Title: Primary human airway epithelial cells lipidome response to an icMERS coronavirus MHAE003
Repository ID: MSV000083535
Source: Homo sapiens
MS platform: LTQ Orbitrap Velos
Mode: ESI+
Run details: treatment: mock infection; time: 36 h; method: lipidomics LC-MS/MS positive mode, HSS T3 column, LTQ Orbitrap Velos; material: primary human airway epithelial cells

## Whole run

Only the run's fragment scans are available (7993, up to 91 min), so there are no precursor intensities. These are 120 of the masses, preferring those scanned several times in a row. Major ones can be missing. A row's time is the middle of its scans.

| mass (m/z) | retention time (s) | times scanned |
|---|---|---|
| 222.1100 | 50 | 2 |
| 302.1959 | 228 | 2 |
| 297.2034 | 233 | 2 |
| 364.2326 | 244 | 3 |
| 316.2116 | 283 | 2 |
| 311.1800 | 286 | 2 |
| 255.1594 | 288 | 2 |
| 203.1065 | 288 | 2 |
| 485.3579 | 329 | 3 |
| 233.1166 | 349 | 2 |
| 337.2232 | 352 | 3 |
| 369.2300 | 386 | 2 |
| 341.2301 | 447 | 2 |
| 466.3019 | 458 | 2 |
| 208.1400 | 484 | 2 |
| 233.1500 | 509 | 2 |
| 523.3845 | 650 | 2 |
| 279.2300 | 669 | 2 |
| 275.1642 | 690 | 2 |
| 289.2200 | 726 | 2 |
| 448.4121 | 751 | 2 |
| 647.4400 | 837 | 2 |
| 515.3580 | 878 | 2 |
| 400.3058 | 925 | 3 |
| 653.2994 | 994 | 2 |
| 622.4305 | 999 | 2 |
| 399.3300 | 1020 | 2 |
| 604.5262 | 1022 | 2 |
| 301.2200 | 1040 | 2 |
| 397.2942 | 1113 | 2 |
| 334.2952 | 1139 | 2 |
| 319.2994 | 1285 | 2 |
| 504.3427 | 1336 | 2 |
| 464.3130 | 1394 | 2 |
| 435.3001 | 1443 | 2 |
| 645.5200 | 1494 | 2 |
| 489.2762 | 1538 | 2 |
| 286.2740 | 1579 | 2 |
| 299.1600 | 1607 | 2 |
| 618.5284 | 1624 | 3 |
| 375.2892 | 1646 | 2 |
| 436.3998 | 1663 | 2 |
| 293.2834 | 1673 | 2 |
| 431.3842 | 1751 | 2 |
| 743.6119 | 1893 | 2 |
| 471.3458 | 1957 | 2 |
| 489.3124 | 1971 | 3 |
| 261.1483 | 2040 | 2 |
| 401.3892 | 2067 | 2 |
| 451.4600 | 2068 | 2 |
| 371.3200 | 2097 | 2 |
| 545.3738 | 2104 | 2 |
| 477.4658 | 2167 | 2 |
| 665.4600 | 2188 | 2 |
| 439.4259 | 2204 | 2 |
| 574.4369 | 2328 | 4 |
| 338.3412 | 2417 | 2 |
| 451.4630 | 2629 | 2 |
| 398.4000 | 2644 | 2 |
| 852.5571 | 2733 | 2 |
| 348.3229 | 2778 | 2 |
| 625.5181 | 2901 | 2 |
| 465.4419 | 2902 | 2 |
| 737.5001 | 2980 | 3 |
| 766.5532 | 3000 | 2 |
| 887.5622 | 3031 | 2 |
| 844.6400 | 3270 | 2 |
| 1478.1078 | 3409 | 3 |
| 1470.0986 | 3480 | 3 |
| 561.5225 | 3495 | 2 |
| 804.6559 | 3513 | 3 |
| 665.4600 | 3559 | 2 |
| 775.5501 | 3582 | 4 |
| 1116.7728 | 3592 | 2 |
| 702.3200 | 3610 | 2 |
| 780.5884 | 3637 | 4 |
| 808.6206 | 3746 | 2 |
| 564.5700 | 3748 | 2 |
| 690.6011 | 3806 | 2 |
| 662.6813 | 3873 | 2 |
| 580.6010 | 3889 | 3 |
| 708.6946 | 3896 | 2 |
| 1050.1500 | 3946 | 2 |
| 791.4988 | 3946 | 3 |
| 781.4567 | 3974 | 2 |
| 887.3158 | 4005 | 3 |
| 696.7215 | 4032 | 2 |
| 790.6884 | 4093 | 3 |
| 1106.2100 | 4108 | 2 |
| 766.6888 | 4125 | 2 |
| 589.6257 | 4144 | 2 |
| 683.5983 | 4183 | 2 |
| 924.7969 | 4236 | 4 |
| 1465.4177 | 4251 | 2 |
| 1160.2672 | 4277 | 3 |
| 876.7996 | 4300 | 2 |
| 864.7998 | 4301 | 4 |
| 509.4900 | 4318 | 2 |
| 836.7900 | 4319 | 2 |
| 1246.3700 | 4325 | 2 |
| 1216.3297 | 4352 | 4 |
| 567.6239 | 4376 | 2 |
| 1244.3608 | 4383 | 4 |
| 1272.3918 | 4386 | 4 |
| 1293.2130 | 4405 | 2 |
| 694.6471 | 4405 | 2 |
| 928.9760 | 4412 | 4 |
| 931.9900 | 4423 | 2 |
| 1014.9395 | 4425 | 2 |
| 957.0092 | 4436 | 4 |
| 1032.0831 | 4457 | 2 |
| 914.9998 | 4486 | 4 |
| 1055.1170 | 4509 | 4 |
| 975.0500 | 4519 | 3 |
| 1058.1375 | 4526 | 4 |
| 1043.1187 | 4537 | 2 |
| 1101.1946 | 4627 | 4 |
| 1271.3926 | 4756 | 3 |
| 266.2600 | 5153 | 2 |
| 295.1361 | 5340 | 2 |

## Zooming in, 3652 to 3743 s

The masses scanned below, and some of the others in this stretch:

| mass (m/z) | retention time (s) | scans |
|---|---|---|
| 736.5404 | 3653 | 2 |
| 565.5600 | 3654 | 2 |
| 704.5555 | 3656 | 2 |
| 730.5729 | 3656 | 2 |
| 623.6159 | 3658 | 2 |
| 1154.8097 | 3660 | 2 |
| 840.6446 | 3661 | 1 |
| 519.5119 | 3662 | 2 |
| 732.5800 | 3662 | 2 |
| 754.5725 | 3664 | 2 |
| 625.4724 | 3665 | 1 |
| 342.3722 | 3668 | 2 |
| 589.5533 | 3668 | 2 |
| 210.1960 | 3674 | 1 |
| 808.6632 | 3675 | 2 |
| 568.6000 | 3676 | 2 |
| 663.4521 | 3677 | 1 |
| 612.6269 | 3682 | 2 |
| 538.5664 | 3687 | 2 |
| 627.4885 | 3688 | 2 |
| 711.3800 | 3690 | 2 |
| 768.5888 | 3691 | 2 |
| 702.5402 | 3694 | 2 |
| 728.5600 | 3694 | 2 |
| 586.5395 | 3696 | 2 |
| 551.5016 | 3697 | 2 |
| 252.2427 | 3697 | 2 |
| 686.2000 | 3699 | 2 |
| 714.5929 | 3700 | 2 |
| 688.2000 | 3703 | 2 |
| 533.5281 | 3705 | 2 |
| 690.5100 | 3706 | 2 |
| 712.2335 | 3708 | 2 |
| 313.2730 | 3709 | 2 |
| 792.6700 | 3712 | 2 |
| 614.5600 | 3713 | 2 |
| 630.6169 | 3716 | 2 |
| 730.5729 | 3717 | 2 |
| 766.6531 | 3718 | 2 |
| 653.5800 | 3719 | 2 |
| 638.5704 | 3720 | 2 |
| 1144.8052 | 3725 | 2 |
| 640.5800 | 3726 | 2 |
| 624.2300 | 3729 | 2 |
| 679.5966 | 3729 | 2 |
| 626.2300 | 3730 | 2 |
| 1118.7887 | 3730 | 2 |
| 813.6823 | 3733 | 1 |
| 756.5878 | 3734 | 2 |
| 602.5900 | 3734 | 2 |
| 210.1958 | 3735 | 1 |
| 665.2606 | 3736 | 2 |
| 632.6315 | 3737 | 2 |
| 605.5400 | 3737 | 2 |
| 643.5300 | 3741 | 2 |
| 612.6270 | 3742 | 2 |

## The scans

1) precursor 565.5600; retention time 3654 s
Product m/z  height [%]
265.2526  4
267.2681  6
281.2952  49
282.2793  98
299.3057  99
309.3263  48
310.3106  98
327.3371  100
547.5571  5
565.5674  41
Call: [M+H]+ of C36H72N2O2; probably N-[2-(hexadecanoylamino)ethyl]octadecanamide, CCCCCCCCCCCCCCCCCC(=O)NCCNC(=O)CCCCCCCCCCCCCCC or a near isomer.
Annotated peaks:
  267.2681 C18H35O+
  281.2952 C18H37N2+
  282.2793 C18H36NO+
  299.3057 C18H39N2O+
  309.3263 C20H41N2+
  310.3106 C20H40NO+
  327.3371 C20H43N2O+
  547.5571 C36H71N2O+ (loss of H2O)
  565.5674 C36H73N2O2+ (precursor)

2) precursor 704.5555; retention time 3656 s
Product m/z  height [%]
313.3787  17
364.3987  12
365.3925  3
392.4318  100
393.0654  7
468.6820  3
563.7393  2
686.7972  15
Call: The ion is C39H79NO7P+. A better scan would help confirm this.

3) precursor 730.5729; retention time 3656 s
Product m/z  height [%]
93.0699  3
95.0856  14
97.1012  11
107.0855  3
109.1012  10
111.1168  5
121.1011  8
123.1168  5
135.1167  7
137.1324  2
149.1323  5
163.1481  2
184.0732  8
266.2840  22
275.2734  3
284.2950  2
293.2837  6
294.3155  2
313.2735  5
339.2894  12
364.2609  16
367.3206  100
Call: The ion is C41H81NO7P+. Class: Glycerophospholipids.
Annotated peaks:
  95.0856 C7H11+
  97.1012 C7H13+
  109.1012 C8H13+
  111.1168 C8H15+
  121.1011 C9H13+
  123.1168 C9H15+
  135.1167 C10H15+
  149.1323 C11H17+
  184.0732 C5H15NO4P+
  266.2840 C18H36N+
  293.2837 C20H37O+
  313.2735 C19H37O3+
  339.2894 C21H39O3+
  367.3206 C23H43O3+

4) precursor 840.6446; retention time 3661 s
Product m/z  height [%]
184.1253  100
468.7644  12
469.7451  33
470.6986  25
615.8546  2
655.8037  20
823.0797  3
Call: A weak lead: PC 40:3, C48H90NO8P, [M+H]+.

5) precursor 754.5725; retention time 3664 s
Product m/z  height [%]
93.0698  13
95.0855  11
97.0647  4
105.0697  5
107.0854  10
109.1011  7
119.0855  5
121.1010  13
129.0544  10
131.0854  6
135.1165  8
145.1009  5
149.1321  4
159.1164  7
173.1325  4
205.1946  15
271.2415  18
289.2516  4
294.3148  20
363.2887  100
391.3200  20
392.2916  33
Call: The ion is C43H81NO7P+.
Annotated peaks:
  93.0698 C7H9+
  95.0855 C7H11+
  105.0697 C8H9+
  107.0854 C8H11+
  109.1011 C8H13+
  119.0855 C9H11+
  121.1010 C9H13+
  129.0544 C6H9O3+
  131.0854 C10H11+
  135.1165 C10H15+
  145.1009 C11H13+
  149.1321 C11H17+
  159.1164 C12H15+
  173.1325 C13H17+
  205.1946 C15H25+
  271.2415 C20H31+
  289.2516 C20H33O+
  294.3148 C20H40N+
  363.2887 C23H39O3+
  391.3200 C25H43O3+

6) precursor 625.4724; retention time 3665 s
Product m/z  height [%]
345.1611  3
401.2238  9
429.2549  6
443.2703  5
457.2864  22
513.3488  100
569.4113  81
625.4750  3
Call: Mass differences fit C4H8 to 569.4113. Ranked ion formulas (unconfirmed): C40H66O3P+, score 0.09. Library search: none.

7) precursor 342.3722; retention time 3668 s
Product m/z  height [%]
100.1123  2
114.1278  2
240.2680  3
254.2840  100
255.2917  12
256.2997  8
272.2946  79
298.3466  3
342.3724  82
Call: The ion is C22H48NO+.
Annotated peaks:
  254.2840 C17H36N+ (loss of C5H12O)
  256.2997 C17H38N+ (loss of C5H10O)
  272.2946 C17H38NO+ (loss of C5H10)
  342.3724 C22H48NO+ (precursor)

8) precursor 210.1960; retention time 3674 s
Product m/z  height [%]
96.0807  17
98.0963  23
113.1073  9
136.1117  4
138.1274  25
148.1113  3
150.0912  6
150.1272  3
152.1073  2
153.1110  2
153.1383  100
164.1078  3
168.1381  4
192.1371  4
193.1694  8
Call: Ion C12H24N3+, likely [M+H]+ of C12H23N3; structure open.
Annotated peaks:
  96.0807 C6H10N+
  98.0963 C6H12N+
  113.1073 C6H13N2+ (loss of C6H11N)
  138.1274 C9H16N+ (loss of C3H8N2)
  153.1383 C9H17N2+ (loss of C3H7N)
  193.1694 C12H21N2+ (loss of NH3)

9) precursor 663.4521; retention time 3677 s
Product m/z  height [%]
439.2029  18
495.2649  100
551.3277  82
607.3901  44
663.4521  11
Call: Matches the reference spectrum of Tris(2,4-di-tert-butylphenyl)phosphate. Formula C42H63O4P, ion [M+H]+, structure CC(C)(C)c1ccc(OP(=O)(Oc2ccc(C(C)(C)C)cc2C(C)(C)C)Oc2ccc(C(C)(C)C)cc2C(C)(C)C)c(C(C)(C)C)c1.
Annotated peaks:
  439.2029 C26H32O4P+
  495.2649 C30H40O4P+
  551.3277 C34H48O4P+
  607.3901 C38H56O4P+ (loss of C4H8)
  663.4521 C42H64O4P+ (precursor)

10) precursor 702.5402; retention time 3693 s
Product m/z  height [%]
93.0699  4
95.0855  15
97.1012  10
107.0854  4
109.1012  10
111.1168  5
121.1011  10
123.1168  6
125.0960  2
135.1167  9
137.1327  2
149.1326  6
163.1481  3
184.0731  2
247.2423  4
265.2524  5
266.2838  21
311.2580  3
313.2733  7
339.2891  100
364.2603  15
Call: Ion C39H77NO7P+, likely [M+H]+ of C39H76NO7P; structure open. Class: Glycerophospholipids.
Annotated peaks:
  93.0699 C7H9+
  95.0855 C7H11+
  97.1012 C7H13+
  109.1012 C8H13+
  111.1168 C8H15+
  121.1011 C9H13+
  123.1168 C9H15+
  135.1167 C10H15+
  149.1326 C11H17+
  247.2423 C18H31+
  265.2524 C18H33O+
  266.2838 C18H36N+
  313.2733 C19H37O3+
  339.2891 C21H39O3+

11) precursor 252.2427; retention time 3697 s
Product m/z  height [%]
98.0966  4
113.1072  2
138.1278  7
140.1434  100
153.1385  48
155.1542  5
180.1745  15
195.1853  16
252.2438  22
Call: Ion C15H30N3+, likely [M+H]+ of C15H29N3; structure open.
Annotated peaks:
  138.1278 C9H16N+
  140.1434 C9H18N+
  153.1385 C9H17N2+ (loss of C6H13N)
  155.1542 C9H19N2+ (loss of C6H11N)
  180.1745 C12H22N+ (loss of C3H8N2)
  195.1853 C12H23N2+ (loss of C3H7N)
  252.2438 C15H30N3+ (precursor)

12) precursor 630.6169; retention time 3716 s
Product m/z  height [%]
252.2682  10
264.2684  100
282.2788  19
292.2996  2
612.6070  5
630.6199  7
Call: Lipid: Cer 18:1;O2/24:1 (C42H81NO3, [M+H-H2O]+).
Annotated peaks:
  252.2682 C17H34N+
  264.2684 C18H34N+
  282.2788 C18H36NO+
  612.6070 C42H78NO+ (loss of H2O)
  630.6199 C42H80NO2+ (precursor)

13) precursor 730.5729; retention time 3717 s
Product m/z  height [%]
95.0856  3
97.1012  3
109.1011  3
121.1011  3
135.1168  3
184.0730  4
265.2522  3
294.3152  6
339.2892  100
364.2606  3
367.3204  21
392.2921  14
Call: The ion is C41H81NO7P+. Class: Glycerophospholipids.
Annotated peaks:
  184.0730 C5H15NO4P+
  294.3152 C20H40N+
  339.2892 C21H39O3+
  367.3204 C23H43O3+

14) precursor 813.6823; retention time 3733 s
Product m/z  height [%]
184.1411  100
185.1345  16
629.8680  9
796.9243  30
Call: Tentative composition C47H94N2O6P+. A better scan would help confirm this. Much of the strong signal is not assigned to this ion.

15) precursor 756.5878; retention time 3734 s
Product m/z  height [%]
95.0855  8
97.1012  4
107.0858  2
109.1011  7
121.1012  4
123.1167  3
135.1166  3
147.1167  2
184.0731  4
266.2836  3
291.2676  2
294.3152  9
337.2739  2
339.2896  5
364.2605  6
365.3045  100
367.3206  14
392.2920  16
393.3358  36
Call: The ion is C43H83NO7P+.
Annotated peaks:
  95.0855 C7H11+
  97.1012 C7H13+
  109.1011 C8H13+
  121.1012 C9H13+
  294.3152 C20H40N+
  339.2896 C21H39O3+
  365.3045 C23H41O3+
  367.3206 C23H43O3+
  393.3358 C25H45O3+

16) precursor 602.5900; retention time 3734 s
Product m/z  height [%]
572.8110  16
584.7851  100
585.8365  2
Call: Tentative composition C40H76NO2+. A better scan would help confirm this. Much of the strong signal is not assigned to this ion.

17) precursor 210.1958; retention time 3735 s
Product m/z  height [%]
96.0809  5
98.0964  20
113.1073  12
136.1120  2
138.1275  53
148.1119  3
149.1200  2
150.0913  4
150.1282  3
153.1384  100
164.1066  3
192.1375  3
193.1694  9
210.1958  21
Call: Ion C12H24N3+, likely [M+H]+ of C12H23N3; structure open.
Annotated peaks:
  96.0809 C6H10N+
  98.0964 C6H12N+
  113.1073 C6H13N2+ (loss of C6H11N)
  138.1275 C9H16N+ (loss of C3H8N2)
  153.1384 C9H17N2+ (loss of C3H7N)
  193.1694 C12H21N2+ (loss of NH3)
  210.1958 C12H24N3+ (precursor)

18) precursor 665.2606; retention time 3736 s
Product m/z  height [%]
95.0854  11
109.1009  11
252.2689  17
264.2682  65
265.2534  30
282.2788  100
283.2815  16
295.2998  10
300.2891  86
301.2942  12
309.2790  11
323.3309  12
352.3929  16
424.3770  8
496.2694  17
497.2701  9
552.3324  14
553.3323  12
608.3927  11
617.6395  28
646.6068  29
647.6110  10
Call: Low-mass fragments fit 109.1009 C8H13+, 95.0854 C7H11+. Formula: undetermined. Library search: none.

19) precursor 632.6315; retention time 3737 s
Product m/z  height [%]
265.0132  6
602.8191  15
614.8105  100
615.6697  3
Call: The ion is C42H82NO2+. A better scan would help confirm this. Much of the strong signal is not assigned to this ion.

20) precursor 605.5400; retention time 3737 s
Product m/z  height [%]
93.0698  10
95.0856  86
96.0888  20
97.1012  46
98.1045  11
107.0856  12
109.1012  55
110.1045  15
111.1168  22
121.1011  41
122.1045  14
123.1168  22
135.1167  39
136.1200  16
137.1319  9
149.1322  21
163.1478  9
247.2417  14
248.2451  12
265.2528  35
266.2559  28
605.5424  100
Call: Low-mass fragments fit 163.1478 C12H19+, 149.1322 C11H17+, 135.1167 C10H15+, 123.1168 C9H15+, 121.1011 C9H13+, 111.1168 C8H15+, 109.1012 C8H13+, 107.0856 C8H11+, 97.1012 C7H13+, 95.0856 C7H11+, 93.0698 C7H9+. Ranked ion formulas (unconfirmed): C39H74O2P+, score 0.52; C41H69N2O+, score 0.47. If right, neutral C39H73O2P, [M+H]+. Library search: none.

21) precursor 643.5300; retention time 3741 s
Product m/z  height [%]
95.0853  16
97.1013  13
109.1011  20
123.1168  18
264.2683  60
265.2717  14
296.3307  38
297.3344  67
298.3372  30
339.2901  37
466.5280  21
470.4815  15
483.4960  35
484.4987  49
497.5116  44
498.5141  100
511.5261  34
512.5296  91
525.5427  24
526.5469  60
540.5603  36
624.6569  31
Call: Ion C39H72NaO5+, likely [M+Na]+ of C39H72O5; structure open. A better scan would help confirm this.
Annotated peaks:
  95.0853 C7H11+
  97.1013 C7H13+
  109.1011 C8H13+
  123.1168 C9H15+
  339.2901 C21H39O3+
  483.4960 C35H63+
  497.5116 C36H65+
  511.5261 C37H67+
  525.5427 C38H69+

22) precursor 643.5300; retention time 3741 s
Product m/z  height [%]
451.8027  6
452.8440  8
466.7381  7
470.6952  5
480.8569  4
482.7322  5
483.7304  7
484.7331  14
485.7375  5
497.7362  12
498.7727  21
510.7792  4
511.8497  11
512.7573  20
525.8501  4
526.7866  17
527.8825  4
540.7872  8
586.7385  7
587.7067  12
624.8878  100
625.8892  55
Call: Tentative composition C39H72NaO5+. A better scan would help confirm this.

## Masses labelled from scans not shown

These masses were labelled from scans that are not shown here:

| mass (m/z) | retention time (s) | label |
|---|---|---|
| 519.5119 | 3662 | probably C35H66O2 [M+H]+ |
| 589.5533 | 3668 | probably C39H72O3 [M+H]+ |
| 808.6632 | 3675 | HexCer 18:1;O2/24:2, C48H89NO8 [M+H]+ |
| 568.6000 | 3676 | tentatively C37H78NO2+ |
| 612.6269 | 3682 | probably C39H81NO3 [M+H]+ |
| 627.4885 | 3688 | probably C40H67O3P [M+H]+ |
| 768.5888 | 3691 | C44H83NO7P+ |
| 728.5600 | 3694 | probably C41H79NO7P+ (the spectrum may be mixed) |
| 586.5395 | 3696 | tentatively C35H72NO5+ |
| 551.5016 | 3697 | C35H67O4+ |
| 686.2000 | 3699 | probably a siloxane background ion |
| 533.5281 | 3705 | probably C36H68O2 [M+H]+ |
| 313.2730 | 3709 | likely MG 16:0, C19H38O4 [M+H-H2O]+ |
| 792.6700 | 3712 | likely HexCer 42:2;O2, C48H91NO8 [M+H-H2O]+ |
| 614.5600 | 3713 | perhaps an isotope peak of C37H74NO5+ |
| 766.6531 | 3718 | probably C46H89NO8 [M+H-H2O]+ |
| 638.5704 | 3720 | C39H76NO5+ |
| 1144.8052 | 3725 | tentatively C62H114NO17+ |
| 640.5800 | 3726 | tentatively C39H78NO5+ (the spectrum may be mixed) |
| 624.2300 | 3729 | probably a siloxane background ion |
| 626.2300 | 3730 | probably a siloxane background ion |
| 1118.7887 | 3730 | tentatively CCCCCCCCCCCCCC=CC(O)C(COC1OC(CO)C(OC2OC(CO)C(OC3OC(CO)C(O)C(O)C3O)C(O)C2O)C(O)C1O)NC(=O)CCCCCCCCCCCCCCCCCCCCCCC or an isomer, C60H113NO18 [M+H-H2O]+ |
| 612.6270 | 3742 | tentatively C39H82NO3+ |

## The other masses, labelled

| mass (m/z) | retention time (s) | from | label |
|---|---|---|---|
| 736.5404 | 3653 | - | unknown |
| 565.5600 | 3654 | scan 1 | likely N-[2-(hexadecanoylamino)ethyl]octadecanamide or an isomer, C36H72N2O2 [M+H]+, usually a lab contaminant |
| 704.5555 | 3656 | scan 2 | probably C39H79NO7P+ |
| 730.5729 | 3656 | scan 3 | C41H81NO7P+ |
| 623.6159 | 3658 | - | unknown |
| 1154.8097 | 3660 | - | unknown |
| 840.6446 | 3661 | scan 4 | tentatively PC 40:3, C48H90NO8P [M+H]+ |
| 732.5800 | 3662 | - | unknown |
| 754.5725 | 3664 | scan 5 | C43H81NO7P+ |
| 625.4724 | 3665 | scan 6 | unknown |
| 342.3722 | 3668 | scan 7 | C22H48NO+ |
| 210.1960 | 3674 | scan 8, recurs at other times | probably C12H23N3 [M+H]+ (perhaps background, or a peak's tail) |
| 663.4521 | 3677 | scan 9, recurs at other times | putatively Tris(2,4-di-tert-butylphenyl)phosphate, C42H63O4P [M+H]+, usually a lab contaminant (perhaps background, or a peak's tail) |
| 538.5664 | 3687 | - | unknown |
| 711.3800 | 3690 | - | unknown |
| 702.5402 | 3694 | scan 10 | probably C39H76NO7P [M+H]+ |
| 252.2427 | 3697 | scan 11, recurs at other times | probably C15H29N3 [M+H]+ (perhaps background, or a peak's tail) |
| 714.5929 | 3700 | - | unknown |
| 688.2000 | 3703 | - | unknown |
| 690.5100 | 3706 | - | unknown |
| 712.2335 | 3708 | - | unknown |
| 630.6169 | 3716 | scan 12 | Cer 18:1;O2/24:1, C42H81NO3 [M+H-H2O]+ |
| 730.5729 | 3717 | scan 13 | C41H81NO7P+ |
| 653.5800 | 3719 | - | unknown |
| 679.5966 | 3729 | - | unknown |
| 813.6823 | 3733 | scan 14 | tentatively C47H94N2O6P+ (the spectrum may be mixed) |
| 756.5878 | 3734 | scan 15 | C43H83NO7P+ |
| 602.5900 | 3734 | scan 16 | tentatively C40H76NO2+ (the spectrum may be mixed) |
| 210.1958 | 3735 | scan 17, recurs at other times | probably C12H23N3 [M+H]+ (perhaps background, or a peak's tail) |
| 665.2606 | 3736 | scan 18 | unknown |
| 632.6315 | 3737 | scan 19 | probably C42H82NO2+ (the spectrum may be mixed) |
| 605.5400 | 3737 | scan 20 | unknown |
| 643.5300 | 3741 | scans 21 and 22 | probably C39H72O5 [M+Na]+ |